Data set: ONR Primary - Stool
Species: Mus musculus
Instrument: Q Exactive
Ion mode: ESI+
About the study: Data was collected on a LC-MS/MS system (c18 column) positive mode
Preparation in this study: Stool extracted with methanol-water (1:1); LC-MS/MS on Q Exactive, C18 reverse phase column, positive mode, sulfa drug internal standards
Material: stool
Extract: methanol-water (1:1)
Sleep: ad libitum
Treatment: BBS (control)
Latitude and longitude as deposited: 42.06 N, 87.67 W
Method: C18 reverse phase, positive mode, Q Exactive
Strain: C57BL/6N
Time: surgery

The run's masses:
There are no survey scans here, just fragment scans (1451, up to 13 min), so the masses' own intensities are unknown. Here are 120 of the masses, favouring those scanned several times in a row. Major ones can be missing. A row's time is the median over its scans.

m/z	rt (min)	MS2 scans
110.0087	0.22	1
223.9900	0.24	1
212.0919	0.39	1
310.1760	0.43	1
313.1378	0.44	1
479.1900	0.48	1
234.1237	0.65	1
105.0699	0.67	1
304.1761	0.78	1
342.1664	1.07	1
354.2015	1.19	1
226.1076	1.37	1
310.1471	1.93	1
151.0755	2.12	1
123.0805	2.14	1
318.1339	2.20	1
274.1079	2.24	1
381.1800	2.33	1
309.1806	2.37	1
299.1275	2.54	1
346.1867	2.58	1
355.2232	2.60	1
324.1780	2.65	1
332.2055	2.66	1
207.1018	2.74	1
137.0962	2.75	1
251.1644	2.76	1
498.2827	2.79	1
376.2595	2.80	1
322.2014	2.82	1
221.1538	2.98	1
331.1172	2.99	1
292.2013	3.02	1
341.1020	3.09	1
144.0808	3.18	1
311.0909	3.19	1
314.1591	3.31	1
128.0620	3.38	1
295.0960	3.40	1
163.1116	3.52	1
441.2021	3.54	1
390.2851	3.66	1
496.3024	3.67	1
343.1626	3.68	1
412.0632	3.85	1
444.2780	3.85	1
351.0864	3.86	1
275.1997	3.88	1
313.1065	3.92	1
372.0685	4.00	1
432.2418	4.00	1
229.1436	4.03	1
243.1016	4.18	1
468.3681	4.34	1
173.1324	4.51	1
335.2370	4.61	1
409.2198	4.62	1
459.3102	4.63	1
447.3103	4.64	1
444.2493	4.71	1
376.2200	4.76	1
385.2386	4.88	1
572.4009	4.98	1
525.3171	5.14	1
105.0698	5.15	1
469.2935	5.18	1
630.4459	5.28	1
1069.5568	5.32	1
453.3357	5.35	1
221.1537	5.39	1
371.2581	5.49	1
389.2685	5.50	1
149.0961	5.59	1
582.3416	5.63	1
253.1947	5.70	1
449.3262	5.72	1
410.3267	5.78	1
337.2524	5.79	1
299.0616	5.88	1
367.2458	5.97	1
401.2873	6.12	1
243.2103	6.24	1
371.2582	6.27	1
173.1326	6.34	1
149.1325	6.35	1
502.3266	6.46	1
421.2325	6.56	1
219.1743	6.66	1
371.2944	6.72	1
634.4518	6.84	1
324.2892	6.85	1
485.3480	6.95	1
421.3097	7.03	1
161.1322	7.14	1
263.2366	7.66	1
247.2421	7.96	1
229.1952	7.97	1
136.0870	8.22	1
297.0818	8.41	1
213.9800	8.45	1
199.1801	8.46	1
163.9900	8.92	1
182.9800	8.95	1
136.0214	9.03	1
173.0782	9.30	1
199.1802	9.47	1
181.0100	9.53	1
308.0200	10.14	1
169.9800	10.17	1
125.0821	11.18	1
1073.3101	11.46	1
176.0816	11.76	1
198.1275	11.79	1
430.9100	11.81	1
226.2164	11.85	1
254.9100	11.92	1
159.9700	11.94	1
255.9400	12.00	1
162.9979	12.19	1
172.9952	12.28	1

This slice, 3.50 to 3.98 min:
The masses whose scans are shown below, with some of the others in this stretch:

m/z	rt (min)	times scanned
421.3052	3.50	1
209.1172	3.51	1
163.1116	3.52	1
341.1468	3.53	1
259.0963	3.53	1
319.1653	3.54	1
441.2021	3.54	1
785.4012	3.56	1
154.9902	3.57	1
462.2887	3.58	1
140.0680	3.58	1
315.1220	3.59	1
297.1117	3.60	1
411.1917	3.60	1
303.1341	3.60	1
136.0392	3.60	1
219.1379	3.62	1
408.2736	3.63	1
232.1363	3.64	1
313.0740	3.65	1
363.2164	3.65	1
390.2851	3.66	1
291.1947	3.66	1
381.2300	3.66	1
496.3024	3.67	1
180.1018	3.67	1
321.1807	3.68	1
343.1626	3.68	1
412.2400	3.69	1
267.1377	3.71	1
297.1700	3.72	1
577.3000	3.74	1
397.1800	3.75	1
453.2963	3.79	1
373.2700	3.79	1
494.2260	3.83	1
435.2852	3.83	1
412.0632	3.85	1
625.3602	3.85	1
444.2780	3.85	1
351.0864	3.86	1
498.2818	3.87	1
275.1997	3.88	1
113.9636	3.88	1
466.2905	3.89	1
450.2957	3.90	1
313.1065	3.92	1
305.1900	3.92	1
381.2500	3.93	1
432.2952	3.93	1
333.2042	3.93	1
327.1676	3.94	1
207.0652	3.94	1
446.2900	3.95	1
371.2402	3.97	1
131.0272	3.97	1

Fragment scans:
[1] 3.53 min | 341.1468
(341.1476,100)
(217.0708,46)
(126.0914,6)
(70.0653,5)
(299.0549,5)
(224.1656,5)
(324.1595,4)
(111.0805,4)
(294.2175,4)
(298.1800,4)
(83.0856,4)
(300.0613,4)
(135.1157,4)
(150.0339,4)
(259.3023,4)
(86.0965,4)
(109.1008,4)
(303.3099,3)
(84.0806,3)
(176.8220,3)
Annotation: Likely formula C17H22N2O4 ([M+Na]+, ion C17H22N2NaO4+).
Annotated peaks: 70.0653: C4H8N+; 83.0856: C6H11+; 84.0806: C5H10N+; 86.0965: C5H12N+; 109.1008: C8H13+; 111.0805: C7H11O+; 126.0914: C7H12NO+; 217.0708: C10H12NNaO3+•; 341.1476: C17H22N2NaO4+ (precursor)
Chance of each structure for C17H22N2O4 [M+Na]+: 0.13 Noopept, CCOC(=O)CNC(=O)C1CCCN1C(=O)Cc1ccccc1; 0.87 none of these

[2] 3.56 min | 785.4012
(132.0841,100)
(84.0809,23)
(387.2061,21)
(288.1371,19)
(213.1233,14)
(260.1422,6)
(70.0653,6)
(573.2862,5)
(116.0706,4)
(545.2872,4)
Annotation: Likely formula C38H56N8O8S ([M+H]+, ion C38H57N8O8S+).
Annotated peaks: 70.0653: C4H8N+; 84.0809: C5H10N+; 116.0706: C5H10NO2+; 132.0841: C6H14NS+; 260.1422: C11H22N3O2S+; 288.1371: C12H22N3O3S+
Chance of each structure for C38H56N8O8S [M+H]+: 0.10 CSCCC(C(=O)NC(CCC(N)=O)C(=O)NC(C(=O)NC(Cc1c[nH]c2ccccc12)C(=O)N1CCCC1C(=O)N1CCCC1C(=O)O)C(C)C)N(C)C (in silico); 0.90 none of these

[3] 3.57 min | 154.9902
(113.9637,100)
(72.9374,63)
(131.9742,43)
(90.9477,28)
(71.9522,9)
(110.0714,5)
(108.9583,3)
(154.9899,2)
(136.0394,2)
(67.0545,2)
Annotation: Likely inorganic or metal-containing ion.

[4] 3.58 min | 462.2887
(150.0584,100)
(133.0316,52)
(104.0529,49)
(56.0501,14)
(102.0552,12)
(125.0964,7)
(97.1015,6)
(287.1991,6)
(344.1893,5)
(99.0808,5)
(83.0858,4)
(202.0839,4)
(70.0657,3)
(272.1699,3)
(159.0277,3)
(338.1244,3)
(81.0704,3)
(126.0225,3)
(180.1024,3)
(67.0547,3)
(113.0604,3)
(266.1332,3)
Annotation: Best ion formula, uncertain: C23H44NO6S+.
Annotated peaks: 56.0501: C3H6N+; 97.1015: C7H13+; 99.0808: C6H11O+; 102.0552: C4H8NO2+; 104.0529: C4H10NS+; 125.0964: C8H13O+; 133.0316: C5H9O2S+; 150.0584: C5H12NO2S+; 344.1893: C17H30NO4S+ (loss of C6H14O2)

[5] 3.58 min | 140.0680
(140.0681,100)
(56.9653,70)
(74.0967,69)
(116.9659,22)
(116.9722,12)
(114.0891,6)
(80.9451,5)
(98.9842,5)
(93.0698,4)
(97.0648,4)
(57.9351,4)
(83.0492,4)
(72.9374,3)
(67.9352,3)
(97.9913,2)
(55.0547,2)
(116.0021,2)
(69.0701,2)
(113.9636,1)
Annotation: Best ion formula, uncertain: C5H11NNaO2+. The call may need more than this one scan. Much of the strong signal is not assigned to this ion.

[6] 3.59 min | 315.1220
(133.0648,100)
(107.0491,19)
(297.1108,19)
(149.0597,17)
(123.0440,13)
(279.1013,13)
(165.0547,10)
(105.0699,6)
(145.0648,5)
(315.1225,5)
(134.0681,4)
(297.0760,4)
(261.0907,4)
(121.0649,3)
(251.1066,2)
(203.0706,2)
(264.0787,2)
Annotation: Likely formula C18H18O5 ([M+H]+, ion C18H19O5+). Class: Furanoid lignans.
Annotated peaks: 105.0699: C8H9+; 107.0491: C7H7O+; 123.0440: C7H7O2+ (loss of C11H12O3); 133.0648: C9H9O+ (loss of C9H10O4); 145.0648: C10H9O+ (loss of C8H10O4); 149.0597: C9H9O2+ (loss of C9H10O3); 165.0547: C9H9O3+ (loss of C9H10O2); 279.1013: C18H15O3+ (loss of 2 H2O); 315.1225: C18H19O5+ (precursor)
Chance of each structure for C18H18O5 [M+H]+: 0.26 5-Hydroxyenterolactone, O=C1OCC(Cc2cccc(O)c2)C1Cc1cc(O)cc(O)c1; 0.10 4'-Hydroxyenterolactone, O=C1OCC(Cc2ccc(O)c(O)c2)C1Cc1cccc(O)c1; 0.08 4-Hydroxyenterolactone, O=C1OCC(Cc2cccc(O)c2)C1Cc1ccc(O)c(O)c1; 0.04 6'-Hydroxyenterolactone, O=C1OCC(Cc2cc(O)ccc2O)C1Cc1cccc(O)c1; 0.04 6-Hydroxyenterolactone, O=C1OCC(Cc2cccc(O)c2)C1Cc1cc(O)ccc1O; 0.48 none of these

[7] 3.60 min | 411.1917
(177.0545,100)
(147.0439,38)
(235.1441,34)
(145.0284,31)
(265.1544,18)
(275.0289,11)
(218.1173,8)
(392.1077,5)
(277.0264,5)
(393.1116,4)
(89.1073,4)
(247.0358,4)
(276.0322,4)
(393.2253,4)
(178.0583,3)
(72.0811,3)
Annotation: [M+H]+ of C23H26N2O5, probably COc1cc(C=CC(=O)NCCCCNC(=O)C=Cc2ccc(O)cc2)ccc1O. Class: Cinnamic acids and derivatives.
Annotated peaks: 89.1073: C4H13N2+; 145.0284: C9H5O2+; 147.0439: C9H7O2+ coumaroyl acylium; 177.0545: C10H9O3+ feruloyl acylium; 218.1173: C13H16NO2+ from *CCCCNC(=O)C=Cc1ccc(O)cc1; 235.1441: C13H19N2O2+ from *NCCCCNC(=O)C=Cc1ccc(O)cc1; 247.0358: C11H7N2O5+ (loss of C12H20); 265.1544: C14H21N2O3+ (loss of C9H6O2)
Chance of each structure for C23H26N2O5 [M+H]+: 0.72 COc1cc(C=CC(=O)NCCCCNC(=O)C=Cc2ccc(O)cc2)ccc1O; 0.04 Coumaroyl feruloylputrescine, COc1cc(C=CC(=O)N(CCCCN)C(=O)C=Cc2ccc(O)cc2)ccc1O; 0.24 none of these

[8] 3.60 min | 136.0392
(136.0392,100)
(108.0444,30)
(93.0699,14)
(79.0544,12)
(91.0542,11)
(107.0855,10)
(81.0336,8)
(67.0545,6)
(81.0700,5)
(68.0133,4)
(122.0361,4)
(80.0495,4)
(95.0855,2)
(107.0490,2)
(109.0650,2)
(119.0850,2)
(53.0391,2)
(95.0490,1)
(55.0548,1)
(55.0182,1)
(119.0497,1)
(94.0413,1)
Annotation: Composition C7H6NO2+; not identified further.

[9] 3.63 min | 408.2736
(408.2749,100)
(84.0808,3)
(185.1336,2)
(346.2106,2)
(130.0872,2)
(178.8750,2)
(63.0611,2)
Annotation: Best ion formula, uncertain: C23H38NO5+.

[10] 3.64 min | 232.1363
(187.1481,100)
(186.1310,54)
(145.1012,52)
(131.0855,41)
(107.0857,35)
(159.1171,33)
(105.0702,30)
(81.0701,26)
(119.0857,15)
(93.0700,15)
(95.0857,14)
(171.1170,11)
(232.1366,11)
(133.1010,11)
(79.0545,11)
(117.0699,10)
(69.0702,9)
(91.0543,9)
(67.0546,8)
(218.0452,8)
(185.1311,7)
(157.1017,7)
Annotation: Best ion formula, uncertain: C11H22NO2S+.
Annotated peaks: 67.0546: C5H7+ (loss of C6H15NO2S); 69.0702: C5H9+ (loss of C6H13NO2S); 79.0545: C6H7+; 81.0701: C6H9+ (loss of C5H13NO2S); 91.0543: C7H7+; 93.0700: C7H9+; 95.0857: C7H11+ (loss of C4H11NO2S); 105.0702: C8H9+; 107.0857: C8H11+; 117.0699: C9H9+; 119.0857: C9H11+; 131.0855: C10H11+; 133.1010: C10H13+; 145.1012: C11H13+; 186.1310: C10H20NS+ (loss of CH2O2); 232.1366: C11H22NO2S+ (precursor)
Chance of each structure for C11H21NO2S [M+H]+: 0.15 2-heptyl-1,3-thiazolidine-4-carboxylic acid, CCCCCCCC1NC(C(=O)O)CS1; 0.85 none of these

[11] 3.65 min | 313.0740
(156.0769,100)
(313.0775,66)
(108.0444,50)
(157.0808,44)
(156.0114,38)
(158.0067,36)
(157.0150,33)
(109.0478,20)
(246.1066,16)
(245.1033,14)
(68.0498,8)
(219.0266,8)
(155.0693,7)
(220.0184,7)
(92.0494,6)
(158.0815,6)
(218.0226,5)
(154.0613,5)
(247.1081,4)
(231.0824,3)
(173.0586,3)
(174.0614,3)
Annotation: Small ions: 156.0769 C6H10N3O2+, 108.0444 C6H6NO+, 92.0494 C6H6N+, 68.0498 C4H6N+. No confident formula. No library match.

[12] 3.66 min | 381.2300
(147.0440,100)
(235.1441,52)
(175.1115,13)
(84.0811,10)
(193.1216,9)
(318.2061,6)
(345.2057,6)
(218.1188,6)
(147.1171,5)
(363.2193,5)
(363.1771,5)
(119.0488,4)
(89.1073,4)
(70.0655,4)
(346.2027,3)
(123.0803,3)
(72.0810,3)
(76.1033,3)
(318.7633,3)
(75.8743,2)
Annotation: Small ions: 147.1171 C11H15+, 84.0811 C5H10N+. Formula candidates: C21H34ClN2O2+, score 0.33; C20H34N2O3P+, score 0.25. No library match.

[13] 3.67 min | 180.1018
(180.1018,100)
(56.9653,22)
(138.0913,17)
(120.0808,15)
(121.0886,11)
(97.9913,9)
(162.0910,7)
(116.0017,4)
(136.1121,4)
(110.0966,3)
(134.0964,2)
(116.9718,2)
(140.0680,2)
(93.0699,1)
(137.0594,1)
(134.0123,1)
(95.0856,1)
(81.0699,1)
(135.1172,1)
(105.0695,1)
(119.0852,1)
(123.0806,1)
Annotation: Composition C10H14NO2+; not identified further.
Annotated peaks: 93.0699: C7H9+ (loss of C3H5NO2); 110.0966: C7H12N+ (loss of C3H2O2); 120.0808: C8H10N+ (loss of C2H4O2); 121.0886: C8H11N+•; 134.0964: C9H12N+ (loss of CH2O2); 136.1121: C9H14N+ (loss of CO2); 137.0594: C8H9O2+ (loss of C2H5N); 138.0913: C8H12NO+ (loss of C2H2O); 162.0910: C10H12NO+ (loss of H2O); 180.1018: C10H14NO2+ (precursor)

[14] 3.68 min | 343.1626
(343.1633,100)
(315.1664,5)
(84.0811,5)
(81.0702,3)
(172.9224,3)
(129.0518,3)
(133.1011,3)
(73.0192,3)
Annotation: Best ion formula, uncertain: C17H24N2NaO4+. This scan alone may not settle the call.
Annotated peaks: 81.0702: C6H9+; 84.0811: C5H10N+; 129.0518: C4H10NaO3+; 133.1011: C10H13+; 343.1633: C17H24N2NaO4+ (precursor)

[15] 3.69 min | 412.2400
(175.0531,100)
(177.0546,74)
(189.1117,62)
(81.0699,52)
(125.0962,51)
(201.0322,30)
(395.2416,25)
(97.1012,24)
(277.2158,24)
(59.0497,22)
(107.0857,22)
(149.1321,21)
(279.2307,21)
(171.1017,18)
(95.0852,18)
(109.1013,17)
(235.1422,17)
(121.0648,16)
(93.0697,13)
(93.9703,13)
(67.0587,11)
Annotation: Small ions: 171.1017 C9H15O3+, 149.1321 C11H17+, 125.0962 C8H13O+, 121.0648 C8H9O+, 109.1013 C8H13+, 107.0857 C8H11+, 97.1012 C7H13+, 95.0852 C7H11+, 93.0697 C7H9+, 81.0699 C6H9+, 59.0497 C3H7O+. No confident formula. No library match.

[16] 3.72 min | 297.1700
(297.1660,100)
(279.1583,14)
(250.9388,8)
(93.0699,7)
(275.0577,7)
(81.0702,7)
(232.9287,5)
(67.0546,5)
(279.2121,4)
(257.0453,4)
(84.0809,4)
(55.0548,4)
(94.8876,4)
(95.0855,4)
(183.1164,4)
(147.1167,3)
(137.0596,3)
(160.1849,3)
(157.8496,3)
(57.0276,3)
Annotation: Small ions: 147.1167 C11H15+, 95.0855 C7H11+, 93.0699 C7H9+, 84.0809 C5H10N+, 81.0702 C6H9+, 67.0546 C5H7+, 55.0548 C4H7+. No confident formula. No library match.

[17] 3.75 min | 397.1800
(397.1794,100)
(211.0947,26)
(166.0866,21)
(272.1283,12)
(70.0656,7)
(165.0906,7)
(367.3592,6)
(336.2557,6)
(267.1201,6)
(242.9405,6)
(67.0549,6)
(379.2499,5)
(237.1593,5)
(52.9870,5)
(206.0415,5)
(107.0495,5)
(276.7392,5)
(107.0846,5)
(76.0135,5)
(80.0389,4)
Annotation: Small ions: 166.0866 C9H12NO2+, 107.0495 C7H7O+, 70.0656 C4H8N+. No confident formula. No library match.

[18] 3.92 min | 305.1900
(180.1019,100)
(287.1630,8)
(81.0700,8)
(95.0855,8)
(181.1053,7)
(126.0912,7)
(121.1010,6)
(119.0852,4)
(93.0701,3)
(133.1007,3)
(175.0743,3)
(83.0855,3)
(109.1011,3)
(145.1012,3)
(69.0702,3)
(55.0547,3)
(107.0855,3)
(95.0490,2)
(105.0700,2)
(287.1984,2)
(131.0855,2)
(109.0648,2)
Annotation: Small ions: 126.0912 C7H12NO+, 121.1010 C9H13+, 95.0855 C7H11+, 81.0700 C6H9+. No confident formula. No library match.

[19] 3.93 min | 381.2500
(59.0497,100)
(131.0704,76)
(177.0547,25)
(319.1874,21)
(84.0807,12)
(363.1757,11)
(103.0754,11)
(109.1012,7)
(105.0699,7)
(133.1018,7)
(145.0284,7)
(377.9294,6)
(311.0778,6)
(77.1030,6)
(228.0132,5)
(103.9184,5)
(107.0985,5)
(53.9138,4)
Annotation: Small ions: 133.1018 C10H13+, 131.0704 C6H11O3+, 109.1012 C8H13+, 105.0699 C8H9+, 103.0754 C5H11O2+, 84.0807 C5H10N+, 59.0497 C3H7O+. Formula candidates: C19H33N4O4+, score 0.41. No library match.

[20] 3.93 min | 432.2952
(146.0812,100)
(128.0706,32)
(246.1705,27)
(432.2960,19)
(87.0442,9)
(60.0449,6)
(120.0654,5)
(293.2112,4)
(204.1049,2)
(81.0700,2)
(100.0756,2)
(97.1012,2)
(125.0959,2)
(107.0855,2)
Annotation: Best ion formula, uncertain: C22H42NO7+. This scan alone may not settle the call.
Annotated peaks: 60.0449: C2H6NO+; 87.0442: C4H7O2+; 120.0654: C4H10NO3+; 128.0706: C6H10NO2+; 146.0812: C6H12NO3+; 246.1705: C12H24NO4+ (loss of C10H18O3); 432.2960: C22H42NO7+ (precursor)

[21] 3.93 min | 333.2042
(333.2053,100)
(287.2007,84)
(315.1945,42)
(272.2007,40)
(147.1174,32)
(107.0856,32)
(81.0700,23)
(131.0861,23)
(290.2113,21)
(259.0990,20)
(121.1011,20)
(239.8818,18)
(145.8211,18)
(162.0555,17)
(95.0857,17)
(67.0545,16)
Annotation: Composition C18H30NaO4+; not identified further. This ion alone may not settle the call.

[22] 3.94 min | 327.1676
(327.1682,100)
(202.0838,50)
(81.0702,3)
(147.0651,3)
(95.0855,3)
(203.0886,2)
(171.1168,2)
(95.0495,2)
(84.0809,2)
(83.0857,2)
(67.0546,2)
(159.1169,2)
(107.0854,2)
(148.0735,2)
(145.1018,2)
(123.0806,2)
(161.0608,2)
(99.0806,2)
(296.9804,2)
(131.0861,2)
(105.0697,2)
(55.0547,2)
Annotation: Likely formula C17H24N2O3 ([M+Na]+, ion C17H24N2NaO3+). This scan alone may not settle the call.
Annotated peaks: 67.0546: C5H7+; 81.0702: C6H9+; 83.0857: C6H11+; 84.0809: C5H10N+; 95.0495: C6H7O+; 95.0855: C7H11+; 171.1168: C13H15+ (loss of C4H9N2NaO3); 202.0838: C10H13NNaO2+ (loss of C7H11NO); 327.1682: C17H24N2NaO3+ (precursor)

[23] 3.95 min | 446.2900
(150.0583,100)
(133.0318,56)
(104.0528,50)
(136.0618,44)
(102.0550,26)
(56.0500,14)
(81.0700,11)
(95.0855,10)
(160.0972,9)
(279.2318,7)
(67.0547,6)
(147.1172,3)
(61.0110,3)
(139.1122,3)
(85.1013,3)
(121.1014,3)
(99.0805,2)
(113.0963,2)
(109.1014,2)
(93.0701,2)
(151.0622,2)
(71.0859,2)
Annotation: Small ions: 160.0972 C7H14NO3+, 136.0618 C5H6N5+, 102.0550 C4H8NO2+, 95.0855 C7H11+, 81.0700 C6H9+, 67.0547 C5H7+, 56.0500 C3H6N+. No confident formula. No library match.

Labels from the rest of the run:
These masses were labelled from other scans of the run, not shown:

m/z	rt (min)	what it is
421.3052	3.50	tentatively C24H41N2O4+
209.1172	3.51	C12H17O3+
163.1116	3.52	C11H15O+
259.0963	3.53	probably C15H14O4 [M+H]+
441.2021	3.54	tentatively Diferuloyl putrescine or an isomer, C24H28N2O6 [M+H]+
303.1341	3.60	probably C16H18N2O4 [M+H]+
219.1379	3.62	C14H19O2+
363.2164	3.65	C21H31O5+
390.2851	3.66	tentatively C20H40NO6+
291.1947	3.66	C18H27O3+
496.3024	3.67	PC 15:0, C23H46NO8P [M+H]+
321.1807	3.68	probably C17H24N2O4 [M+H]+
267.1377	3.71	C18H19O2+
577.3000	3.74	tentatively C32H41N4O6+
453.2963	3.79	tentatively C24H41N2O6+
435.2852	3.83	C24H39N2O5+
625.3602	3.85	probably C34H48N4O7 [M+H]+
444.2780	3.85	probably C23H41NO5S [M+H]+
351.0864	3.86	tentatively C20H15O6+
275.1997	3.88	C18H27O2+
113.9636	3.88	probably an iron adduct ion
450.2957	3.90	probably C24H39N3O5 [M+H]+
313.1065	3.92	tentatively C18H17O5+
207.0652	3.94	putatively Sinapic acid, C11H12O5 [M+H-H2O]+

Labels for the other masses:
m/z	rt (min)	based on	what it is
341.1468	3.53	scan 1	probably C17H22N2O4 [M+Na]+
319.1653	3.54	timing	probably [M+H]+ of the molecule that gives 341.1468 (C17H22N2O4)
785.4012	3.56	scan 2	probably C38H56N8O8S [M+H]+
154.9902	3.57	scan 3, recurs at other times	probably an inorganic or metal-containing ion (perhaps background, or a peak's tail)
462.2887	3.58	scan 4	tentatively C23H44NO6S+
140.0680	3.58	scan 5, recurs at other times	tentatively C5H11NNaO2+ (the spectrum may be mixed) (perhaps background, or a peak's tail)
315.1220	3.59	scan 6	probably C18H18O5 [M+H]+
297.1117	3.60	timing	probably [M+H-H2O]+ of the molecule that gives 315.1220 (C18H18O5)
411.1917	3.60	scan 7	likely COc1cc(C=CC(=O)NCCCCNC(=O)C=Cc2ccc(O)cc2)ccc1O, C23H26N2O5 [M+H]+
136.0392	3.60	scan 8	probably C7H6NO2+
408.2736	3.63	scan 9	tentatively C23H38NO5+
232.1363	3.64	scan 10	tentatively C11H22NO2S+
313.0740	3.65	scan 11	unassigned
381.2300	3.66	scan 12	unassigned
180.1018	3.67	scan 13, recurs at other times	C10H14NO2+ (perhaps background, or a peak's tail)
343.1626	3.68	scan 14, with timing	probably [M+Na]+ of the molecule that gives 321.1807 (C17H24N2O4)
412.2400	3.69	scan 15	unassigned
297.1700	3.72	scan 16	unassigned
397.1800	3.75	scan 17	unassigned
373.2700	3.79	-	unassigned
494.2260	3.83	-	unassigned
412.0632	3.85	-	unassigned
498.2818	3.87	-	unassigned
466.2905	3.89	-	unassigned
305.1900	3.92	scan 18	unassigned
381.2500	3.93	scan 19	unassigned
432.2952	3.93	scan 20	tentatively C22H42NO7+
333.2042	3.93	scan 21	probably C18H30NaO4+
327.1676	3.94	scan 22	probably C17H24N2O3 [M+Na]+
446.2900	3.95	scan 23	unassigned
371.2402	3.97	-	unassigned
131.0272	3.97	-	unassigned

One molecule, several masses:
- At 3.53 min, 2 masses probably come from one molecule, C17H22N2O4: 341.1468 [M+Na]+ and 319.1653 [M+H]+.
- At 3.59 min, 2 masses probably come from one molecule, C18H18O5: 315.1220 [M+H]+ and 297.1117 [M+H-H2O]+.
- At 3.68 min, 2 masses probably come from one molecule, C17H24N2O4: 321.1807 [M+H]+ and 343.1626 [M+Na]+.